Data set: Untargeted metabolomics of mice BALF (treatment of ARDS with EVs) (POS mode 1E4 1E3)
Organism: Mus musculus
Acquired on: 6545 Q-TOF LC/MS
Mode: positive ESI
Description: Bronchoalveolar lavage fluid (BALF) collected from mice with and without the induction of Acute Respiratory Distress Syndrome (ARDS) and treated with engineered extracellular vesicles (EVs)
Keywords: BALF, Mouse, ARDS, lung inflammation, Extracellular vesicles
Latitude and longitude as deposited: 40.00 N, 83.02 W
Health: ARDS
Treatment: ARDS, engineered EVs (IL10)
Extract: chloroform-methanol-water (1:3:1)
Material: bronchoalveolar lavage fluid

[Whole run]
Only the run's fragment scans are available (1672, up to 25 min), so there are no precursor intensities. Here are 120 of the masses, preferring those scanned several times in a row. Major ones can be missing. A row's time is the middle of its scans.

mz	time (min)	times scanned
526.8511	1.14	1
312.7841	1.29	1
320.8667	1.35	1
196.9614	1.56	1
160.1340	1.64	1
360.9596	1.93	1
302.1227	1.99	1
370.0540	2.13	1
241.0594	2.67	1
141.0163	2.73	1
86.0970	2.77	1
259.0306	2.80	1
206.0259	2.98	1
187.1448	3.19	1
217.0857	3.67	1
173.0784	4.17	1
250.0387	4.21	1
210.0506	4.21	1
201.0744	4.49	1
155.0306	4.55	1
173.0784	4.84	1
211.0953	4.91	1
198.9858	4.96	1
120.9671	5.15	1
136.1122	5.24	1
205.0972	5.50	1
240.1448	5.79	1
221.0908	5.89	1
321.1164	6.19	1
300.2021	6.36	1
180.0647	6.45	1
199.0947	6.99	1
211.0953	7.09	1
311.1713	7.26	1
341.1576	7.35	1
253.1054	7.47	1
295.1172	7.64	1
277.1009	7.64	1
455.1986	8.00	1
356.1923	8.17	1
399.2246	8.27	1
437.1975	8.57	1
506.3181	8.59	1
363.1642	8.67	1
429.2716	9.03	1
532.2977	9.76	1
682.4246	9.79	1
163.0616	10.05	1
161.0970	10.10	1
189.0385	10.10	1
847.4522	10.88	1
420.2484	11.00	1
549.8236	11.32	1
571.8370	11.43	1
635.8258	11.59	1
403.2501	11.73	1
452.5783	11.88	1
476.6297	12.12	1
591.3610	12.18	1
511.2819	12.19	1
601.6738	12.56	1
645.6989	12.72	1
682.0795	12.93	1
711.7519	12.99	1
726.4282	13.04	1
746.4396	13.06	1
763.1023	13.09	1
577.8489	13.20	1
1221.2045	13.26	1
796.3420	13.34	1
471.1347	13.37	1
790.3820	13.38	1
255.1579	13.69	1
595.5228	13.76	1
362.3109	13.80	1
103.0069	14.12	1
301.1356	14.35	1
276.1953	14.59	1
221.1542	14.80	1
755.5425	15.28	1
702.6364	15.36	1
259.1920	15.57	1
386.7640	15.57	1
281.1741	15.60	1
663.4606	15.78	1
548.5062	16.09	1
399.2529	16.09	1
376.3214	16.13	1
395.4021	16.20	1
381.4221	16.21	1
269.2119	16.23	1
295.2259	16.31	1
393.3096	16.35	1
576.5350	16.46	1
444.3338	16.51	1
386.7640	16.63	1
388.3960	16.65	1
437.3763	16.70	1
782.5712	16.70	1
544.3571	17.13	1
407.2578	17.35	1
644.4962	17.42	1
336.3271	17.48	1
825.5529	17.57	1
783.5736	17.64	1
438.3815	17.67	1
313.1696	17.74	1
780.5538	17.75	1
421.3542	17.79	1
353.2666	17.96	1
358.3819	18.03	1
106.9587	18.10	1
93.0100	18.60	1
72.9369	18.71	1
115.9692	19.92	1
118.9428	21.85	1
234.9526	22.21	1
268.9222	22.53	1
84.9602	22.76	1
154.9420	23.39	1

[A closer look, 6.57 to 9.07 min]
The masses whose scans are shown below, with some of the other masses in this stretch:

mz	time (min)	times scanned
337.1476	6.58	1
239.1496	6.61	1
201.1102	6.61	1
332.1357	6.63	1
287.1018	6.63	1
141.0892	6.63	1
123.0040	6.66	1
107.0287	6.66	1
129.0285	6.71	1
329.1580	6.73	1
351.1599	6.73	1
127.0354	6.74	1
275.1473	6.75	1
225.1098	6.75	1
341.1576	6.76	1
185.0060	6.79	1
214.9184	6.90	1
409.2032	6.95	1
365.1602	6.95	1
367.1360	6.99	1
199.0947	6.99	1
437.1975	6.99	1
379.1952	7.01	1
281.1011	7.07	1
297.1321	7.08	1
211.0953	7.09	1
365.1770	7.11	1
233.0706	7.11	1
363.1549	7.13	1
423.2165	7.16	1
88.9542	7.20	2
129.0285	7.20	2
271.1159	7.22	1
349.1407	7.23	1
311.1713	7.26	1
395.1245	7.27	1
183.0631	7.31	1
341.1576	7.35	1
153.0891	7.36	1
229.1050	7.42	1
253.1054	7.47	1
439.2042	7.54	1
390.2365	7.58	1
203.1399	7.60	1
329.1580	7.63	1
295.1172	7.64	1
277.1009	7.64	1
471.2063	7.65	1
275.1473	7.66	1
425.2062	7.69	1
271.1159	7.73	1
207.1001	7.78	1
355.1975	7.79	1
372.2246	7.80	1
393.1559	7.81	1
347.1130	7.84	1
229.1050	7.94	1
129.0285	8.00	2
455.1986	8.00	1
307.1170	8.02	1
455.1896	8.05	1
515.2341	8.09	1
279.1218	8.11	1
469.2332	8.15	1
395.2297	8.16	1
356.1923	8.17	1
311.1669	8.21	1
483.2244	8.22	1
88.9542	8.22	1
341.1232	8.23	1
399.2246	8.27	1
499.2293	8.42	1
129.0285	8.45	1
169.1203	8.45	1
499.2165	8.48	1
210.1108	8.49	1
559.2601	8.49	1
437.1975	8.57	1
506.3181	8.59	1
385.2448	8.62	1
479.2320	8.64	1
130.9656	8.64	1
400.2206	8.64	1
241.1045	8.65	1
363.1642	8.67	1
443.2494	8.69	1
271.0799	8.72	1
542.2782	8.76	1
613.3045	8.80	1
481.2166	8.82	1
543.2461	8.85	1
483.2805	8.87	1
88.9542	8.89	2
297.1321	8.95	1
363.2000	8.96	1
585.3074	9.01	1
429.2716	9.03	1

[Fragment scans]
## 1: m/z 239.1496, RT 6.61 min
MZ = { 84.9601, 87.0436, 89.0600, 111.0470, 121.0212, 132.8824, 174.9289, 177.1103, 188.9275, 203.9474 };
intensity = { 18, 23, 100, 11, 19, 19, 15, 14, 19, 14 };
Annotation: C10H23O6+; most likely C10H22O6 as [M+H]+. No structure assigned. Some main peaks are unassigned, so the spectrum may be mixed.

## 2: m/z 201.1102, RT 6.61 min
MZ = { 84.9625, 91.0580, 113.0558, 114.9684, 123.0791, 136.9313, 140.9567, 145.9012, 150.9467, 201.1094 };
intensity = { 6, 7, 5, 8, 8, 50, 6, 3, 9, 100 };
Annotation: Reads as inorganic or metal-containing ion. A better scan would help confirm this.

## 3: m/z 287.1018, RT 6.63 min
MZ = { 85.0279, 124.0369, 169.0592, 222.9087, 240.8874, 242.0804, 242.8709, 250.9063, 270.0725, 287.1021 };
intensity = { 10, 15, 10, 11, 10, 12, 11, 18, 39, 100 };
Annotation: Likely Phenylacetylglutamine, NC(=O)CCC(NC(=O)Cc1ccccc1)C(=O)O or a close isomer (C13H16N2O4, [M+Na]+). A better scan would help confirm this.
Peak assignments:
- 85.0279 C4H5O2+
- 124.0369 C4H7NNaO2+
- 169.0592 C5H10N2NaO3+
- 242.0804 C12H13NNaO3+ loss of CH3NO
- 270.0725 C13H13NNaO4+ loss of NH3
- 287.1021 precursor
Chance of each structure for C13H16N2O4 [M+Na]+:
- Phenylacetylglutamine, NC(=O)CCC(NC(=O)Cc1ccccc1)C(=O)O 45%
- none of these 55%

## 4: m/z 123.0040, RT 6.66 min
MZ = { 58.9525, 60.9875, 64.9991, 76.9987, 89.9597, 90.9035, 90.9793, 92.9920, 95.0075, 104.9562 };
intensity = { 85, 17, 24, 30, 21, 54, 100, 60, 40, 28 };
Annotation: Precursor loses CH2O2 to 76.9987. Formula: undetermined. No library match.

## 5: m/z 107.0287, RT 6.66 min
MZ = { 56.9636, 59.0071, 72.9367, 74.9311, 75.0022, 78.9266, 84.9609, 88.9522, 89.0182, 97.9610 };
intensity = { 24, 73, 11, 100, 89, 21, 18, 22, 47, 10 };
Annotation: Precursor loses H2O to 89.0182, CH4O to 75.0022. Formula: undetermined. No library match.

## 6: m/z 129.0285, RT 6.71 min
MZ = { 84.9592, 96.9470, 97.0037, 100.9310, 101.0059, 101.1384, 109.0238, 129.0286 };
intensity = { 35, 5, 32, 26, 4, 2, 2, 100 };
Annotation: Reads as inorganic or metal-containing ion.

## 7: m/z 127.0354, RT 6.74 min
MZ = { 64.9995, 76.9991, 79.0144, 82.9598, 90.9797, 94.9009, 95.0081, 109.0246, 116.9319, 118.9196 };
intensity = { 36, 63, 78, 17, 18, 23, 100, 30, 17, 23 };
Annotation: Probably not a sample metabolite as such: magnesium adduct ion, MgC3H7N2O2+.

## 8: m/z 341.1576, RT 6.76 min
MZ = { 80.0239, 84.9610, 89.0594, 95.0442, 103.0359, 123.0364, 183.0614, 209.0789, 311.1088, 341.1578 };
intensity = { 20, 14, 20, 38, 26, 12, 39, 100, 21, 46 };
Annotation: Tentative composition C15H26NaO7+. The call may need more than this one scan.
Peak assignments:
- 89.0594 C4H9O2+
- 209.0789 C9H14NaO4+
- 311.1088 C13H20NaO7+ loss of C2H6
- 341.1578 precursor

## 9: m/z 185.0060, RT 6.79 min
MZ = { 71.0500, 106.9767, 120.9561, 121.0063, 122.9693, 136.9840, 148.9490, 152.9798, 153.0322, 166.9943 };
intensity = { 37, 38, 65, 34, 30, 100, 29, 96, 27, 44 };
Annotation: Reads as inorganic or metal-containing ion. A better scan would help confirm this.

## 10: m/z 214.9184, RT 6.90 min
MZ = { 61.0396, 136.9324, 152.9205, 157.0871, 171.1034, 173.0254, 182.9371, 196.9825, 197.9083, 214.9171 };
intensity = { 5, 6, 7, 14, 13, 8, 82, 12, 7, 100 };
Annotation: Reads as inorganic or metal-containing ion. A better scan would help confirm this.

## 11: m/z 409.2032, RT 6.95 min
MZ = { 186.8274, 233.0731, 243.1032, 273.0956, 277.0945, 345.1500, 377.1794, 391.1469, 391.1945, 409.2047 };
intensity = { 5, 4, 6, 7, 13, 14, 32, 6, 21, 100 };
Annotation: Tentative composition C25H29O5+.

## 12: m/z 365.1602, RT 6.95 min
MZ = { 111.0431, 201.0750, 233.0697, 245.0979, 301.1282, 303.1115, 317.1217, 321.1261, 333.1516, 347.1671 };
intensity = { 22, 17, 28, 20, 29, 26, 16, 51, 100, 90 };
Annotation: Formula: undetermined. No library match.

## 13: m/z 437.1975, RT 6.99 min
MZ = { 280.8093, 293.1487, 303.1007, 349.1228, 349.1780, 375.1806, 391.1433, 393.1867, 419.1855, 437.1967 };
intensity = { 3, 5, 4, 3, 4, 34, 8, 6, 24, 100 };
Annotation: Tentative composition C27H25N4O2+. A better scan would help confirm this.

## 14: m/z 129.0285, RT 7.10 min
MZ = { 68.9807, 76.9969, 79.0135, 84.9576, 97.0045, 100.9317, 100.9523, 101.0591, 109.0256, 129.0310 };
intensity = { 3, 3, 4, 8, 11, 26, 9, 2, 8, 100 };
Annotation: Reads as inorganic or metal-containing ion.

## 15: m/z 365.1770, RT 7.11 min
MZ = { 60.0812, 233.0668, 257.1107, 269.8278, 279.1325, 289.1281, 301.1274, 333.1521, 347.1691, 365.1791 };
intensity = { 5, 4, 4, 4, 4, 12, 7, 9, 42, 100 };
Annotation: Precursor loses CH4O to 333.1521. Formula: undetermined. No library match.

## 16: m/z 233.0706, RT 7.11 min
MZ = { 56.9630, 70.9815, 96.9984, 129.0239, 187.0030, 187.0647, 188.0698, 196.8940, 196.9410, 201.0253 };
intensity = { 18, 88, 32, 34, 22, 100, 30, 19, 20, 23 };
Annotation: Precursor loses CH2O2 to 187.0647. Formula candidates: C7H13N4O3S+, score 0.32. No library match.

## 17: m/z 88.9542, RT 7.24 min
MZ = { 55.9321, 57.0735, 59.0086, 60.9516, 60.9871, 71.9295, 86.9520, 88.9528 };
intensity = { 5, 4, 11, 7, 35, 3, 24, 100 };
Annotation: Reads as inorganic or metal-containing ion.

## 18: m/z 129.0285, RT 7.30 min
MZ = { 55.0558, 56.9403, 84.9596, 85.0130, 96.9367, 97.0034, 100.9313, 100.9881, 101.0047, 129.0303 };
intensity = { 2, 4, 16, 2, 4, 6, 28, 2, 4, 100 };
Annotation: Reads as inorganic or metal-containing ion.

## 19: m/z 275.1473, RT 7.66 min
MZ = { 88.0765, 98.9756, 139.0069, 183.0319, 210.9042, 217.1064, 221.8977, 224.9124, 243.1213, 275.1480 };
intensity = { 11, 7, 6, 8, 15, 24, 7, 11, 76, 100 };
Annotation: Precursor loses CH4O to 243.1213. Formula: undetermined. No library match.

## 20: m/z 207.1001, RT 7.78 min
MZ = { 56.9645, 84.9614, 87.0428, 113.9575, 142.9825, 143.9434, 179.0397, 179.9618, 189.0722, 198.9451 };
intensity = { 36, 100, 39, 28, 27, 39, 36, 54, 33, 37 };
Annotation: Formula: undetermined. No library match.

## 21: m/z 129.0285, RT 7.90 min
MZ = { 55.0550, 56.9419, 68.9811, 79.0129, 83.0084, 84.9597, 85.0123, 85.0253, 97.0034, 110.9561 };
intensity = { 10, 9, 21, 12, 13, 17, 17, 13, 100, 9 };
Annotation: Reads as inorganic or metal-containing ion. A better scan would help confirm this.

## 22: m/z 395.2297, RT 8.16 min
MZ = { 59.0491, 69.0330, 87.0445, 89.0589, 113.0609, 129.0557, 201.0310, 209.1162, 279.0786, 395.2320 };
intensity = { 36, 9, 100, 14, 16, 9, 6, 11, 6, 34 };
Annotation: C18H35O9+; most likely C18H34O9 as [M+H]+. No structure assigned.
Peak assignments:
- 59.0491 C3H7O+
- 69.0330 C4H5O+
- 87.0445 C4H7O2+
- 89.0589 C4H9O2+
- 113.0609 C6H9O2+
- 129.0557 C6H9O3+
- 209.1162 C12H17O3+
- 395.2320 precursor
Chance of each structure for C18H34O9 [M+H]+:
- C=COCCOCCOCCOCCOCCOCCOCCOC(C)=O 17%
- C=COCCOCCOCCOCCOCCOCCOCCC(=O)OC 5%
- C#COCCOCCOCCOCCOCCOCCOCCOCCO 4%
- CC(=O)OCCOCCOCCOCCOCCOCC1COC(C)(C)O1 (in silico) 3%
- none of these 71%

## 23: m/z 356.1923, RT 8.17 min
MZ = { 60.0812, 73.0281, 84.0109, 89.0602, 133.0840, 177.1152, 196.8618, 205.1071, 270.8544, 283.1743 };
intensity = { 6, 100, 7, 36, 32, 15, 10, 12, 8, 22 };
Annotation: Tentative composition C14H30NO9+. The call may need more than this one scan.
Peak assignments:
- 73.0281 C3H5O2+
- 89.0602 C4H9O2+
- 177.1152 C11H15NO+•
- 205.1071 C9H17O5+
- 283.1743 C12H27O7+ loss of C2H3NO2

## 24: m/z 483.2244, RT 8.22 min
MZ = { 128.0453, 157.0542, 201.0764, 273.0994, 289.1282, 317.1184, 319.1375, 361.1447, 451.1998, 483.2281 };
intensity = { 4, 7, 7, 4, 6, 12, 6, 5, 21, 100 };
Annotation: Precursor loses CH4O to 451.1998. Formula: undetermined. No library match.

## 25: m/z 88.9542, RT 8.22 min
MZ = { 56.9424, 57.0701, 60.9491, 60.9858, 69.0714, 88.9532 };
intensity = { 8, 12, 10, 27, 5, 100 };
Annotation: Reads as inorganic or metal-containing ion. A better scan would help confirm this.

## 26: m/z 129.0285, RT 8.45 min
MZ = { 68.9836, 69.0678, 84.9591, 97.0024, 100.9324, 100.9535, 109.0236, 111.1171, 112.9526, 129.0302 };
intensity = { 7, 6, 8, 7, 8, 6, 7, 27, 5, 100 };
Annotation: Reads as inorganic or metal-containing ion. A better scan would help confirm this.

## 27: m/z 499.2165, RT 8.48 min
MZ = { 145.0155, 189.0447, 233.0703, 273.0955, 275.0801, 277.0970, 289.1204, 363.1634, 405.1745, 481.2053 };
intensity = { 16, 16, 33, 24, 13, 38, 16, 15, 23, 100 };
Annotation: Precursor loses H2O to 481.2053. Formula: undetermined. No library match.

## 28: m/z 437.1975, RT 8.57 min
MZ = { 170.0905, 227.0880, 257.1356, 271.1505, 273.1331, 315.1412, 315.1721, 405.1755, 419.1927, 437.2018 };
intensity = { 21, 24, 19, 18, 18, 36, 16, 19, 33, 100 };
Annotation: Precursor loses C6H12O6 to 257.1356. Formula: undetermined. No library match.

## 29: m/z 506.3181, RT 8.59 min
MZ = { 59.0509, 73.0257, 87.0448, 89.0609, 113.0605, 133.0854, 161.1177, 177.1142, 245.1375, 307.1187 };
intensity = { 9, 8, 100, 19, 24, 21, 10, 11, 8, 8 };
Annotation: Tentative composition C21H48NO12+.
Peak assignments:
- 87.0448 C4H7O2+
- 89.0609 C4H9O2+
- 113.0605 C6H9O2+
- 133.0854 C6H13O3+
- 161.1177 C8H17O3+
- 177.1142 C11H15NO+•
- 245.1375 C12H21O5+
Chance of each structure for C21H44O12 [M+NH4]+:
- OCCOCCOCC(COCCOCCO)(COCCOCCO)COCCOCCO 10%
- COC(O)COCCOCCOCCOCCOCCOCCOCCOCCOCCO 5%
- none of these 85%

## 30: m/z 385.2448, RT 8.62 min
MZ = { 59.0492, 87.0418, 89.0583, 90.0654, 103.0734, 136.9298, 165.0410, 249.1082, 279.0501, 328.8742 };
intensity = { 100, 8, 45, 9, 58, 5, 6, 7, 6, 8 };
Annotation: Tentative composition C17H37O9+. A better scan would help confirm this.

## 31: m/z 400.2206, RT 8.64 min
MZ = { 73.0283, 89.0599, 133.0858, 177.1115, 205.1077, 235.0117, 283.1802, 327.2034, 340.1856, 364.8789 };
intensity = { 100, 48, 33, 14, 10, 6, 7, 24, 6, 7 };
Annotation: Tentative composition C16H34NO10+.
Peak assignments:
- 73.0283 C3H5O2+
- 89.0599 C4H9O2+
- 133.0858 C6H13O3+
- 177.1115 C8H17O4+
- 205.1077 C9H17O5+
- 327.2034 C14H31O8+ loss of C2H3NO2
Chance of each structure for C16H30O10 [M+NH4]+:
- O=C(O)CCOCCOCCOCCOCCOCCOCCC(=O)O 38%
- O=COCCOCCOCCOCCOCCOCCOCCOC=O (in silico) 3%
- none of these 59%

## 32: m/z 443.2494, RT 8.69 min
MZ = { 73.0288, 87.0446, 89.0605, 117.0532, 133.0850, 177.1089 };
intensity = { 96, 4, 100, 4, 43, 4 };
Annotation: C19H39O11+; most likely C19H38O11 as [M+H]+. No structure assigned.
Peak assignments:
- 73.0288 C3H5O2+
- 87.0446 C4H7O2+
- 89.0605 C4H9O2+
Chance of each structure for C19H38O11 [M+H]+:
- O=COCCOCCOCCOCCOCCOCCOCCOCCOCCO (in silico) 17%
- O=C(O)CCOCCOCCOCCOCCOCCOCCOCCOCCO 5%
- none of these 78%

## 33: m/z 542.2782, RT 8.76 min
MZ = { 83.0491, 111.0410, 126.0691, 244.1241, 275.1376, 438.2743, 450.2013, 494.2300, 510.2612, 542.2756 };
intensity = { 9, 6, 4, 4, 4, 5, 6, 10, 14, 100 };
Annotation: Formula: undetermined. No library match.

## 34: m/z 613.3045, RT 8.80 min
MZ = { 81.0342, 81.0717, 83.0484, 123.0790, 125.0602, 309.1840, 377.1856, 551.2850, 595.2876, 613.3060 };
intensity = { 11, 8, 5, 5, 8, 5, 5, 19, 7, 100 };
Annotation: Formula: undetermined. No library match.

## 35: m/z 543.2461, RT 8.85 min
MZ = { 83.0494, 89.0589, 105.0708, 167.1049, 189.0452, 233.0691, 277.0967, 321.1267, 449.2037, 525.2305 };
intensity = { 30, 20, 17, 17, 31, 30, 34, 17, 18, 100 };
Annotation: Formula: undetermined. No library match.

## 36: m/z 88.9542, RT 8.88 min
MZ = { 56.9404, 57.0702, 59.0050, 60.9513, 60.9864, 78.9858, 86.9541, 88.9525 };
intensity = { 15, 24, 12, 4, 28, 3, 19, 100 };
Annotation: Reads as inorganic or metal-containing ion.

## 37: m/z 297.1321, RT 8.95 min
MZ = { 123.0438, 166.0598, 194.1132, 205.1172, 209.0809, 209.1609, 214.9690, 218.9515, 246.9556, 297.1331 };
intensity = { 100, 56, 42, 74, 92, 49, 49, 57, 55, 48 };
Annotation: Formula: undetermined. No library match.

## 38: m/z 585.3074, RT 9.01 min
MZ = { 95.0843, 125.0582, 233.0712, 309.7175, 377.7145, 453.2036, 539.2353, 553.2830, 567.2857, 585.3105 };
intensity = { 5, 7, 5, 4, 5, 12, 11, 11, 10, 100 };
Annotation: Precursor loses CH4O to 553.2830. Formula: undetermined. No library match.

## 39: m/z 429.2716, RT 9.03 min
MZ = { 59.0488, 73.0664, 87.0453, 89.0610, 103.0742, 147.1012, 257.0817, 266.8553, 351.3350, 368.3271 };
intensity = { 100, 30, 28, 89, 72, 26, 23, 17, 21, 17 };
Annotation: Tentative composition C19H41O10+.
Peak assignments:
- 59.0488 C3H7O+
- 87.0453 C4H7O2+
- 89.0610 C4H9O2+
- 147.1012 C7H15O3+

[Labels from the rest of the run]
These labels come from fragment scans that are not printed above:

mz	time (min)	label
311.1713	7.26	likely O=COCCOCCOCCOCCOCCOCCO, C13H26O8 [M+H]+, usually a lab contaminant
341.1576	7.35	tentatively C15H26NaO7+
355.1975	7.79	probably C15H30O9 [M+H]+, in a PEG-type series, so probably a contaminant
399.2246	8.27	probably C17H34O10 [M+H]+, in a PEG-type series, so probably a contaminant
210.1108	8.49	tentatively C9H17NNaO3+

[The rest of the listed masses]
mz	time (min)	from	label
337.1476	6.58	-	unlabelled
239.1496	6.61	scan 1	probably C10H22O6 [M+H]+ (the spectrum may be mixed)
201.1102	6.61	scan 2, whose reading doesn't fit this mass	unlabelled
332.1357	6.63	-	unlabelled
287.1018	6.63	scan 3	likely Phenylacetylglutamine or an isomer, C13H16N2O4 [M+Na]+
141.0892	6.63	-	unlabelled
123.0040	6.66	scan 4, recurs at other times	unlabelled (perhaps background, or a peak's tail)
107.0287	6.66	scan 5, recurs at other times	unlabelled (perhaps background, or a peak's tail)
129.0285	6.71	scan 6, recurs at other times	probably an inorganic or metal-containing ion (perhaps background, or a peak's tail)
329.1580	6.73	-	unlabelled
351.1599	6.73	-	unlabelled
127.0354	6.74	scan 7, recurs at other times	probably a magnesium adduct ion (perhaps background, or a peak's tail)
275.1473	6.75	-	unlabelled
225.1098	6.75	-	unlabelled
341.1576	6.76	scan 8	tentatively C15H26NaO7+
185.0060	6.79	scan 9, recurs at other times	probably an inorganic or metal-containing ion (perhaps background, or a peak's tail)
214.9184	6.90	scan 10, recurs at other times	probably an inorganic or metal-containing ion (perhaps background, or a peak's tail)
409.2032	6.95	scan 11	tentatively C25H29O5+
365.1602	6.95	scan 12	unlabelled
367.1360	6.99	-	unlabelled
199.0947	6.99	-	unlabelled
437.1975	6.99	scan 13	tentatively C27H25N4O2+
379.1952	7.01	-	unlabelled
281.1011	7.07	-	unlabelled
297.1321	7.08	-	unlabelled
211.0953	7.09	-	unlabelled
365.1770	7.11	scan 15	unlabelled
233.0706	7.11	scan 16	unlabelled
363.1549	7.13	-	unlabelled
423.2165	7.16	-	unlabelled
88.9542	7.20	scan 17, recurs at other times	probably an inorganic or metal-containing ion (perhaps background, or a peak's tail)
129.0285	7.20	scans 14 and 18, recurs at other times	probably an inorganic or metal-containing ion (perhaps background, or a peak's tail)
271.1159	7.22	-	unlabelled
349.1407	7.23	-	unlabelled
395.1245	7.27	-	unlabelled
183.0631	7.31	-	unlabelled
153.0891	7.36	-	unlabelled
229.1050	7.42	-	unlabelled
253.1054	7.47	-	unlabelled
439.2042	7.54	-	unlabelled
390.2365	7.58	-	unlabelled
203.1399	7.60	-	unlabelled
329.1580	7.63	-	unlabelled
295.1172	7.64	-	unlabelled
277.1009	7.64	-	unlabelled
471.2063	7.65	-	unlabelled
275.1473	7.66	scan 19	unlabelled
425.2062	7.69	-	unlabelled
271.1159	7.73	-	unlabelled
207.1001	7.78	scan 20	unlabelled
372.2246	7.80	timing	probably [M+NH4]+ of the molecule that gives 355.1975 (C15H30O9), in a PEG-type series, so probably a contaminant
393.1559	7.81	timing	probably [M+K]+ of the molecule that gives 355.1975 (C15H30O9), in a PEG-type series, so probably a contaminant
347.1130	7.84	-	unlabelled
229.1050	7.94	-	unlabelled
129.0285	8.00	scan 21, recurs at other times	probably an inorganic or metal-containing ion (perhaps background, or a peak's tail)
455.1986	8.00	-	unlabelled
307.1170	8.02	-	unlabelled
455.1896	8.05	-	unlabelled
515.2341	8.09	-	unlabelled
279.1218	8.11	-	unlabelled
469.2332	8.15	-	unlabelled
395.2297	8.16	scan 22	probably C18H34O9 [M+H]+
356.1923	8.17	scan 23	tentatively C14H30NO9+
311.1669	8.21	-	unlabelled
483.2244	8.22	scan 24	unlabelled
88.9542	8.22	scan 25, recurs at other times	probably an inorganic or metal-containing ion (perhaps background, or a peak's tail)
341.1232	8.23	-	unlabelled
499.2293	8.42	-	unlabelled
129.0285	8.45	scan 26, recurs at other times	probably an inorganic or metal-containing ion (perhaps background, or a peak's tail)
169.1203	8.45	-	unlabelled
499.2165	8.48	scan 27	unlabelled
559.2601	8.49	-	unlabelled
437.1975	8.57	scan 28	unlabelled
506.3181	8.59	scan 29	tentatively C21H48NO12+
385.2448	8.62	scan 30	tentatively C17H37O9+
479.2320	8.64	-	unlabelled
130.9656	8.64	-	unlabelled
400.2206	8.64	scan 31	tentatively C16H34NO10+
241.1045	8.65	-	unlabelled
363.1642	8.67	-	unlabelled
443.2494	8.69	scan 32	probably C19H38O11 [M+H]+, in a PEG-type series, so probably a contaminant
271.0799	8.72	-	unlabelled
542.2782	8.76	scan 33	unlabelled
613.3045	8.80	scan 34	unlabelled
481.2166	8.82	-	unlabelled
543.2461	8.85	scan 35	unlabelled
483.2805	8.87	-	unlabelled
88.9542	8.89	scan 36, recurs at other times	probably an inorganic or metal-containing ion (perhaps background, or a peak's tail)
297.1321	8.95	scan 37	unlabelled
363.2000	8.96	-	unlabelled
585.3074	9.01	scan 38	unlabelled
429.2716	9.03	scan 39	tentatively C19H41O10+

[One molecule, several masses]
- At 7.79 min, 3 masses probably come from one molecule, C15H30O9, in a PEG-type series, so probably a contaminant: 355.1975 [M+H]+, 372.2246 [M+NH4]+ and 393.1559 [M+K]+.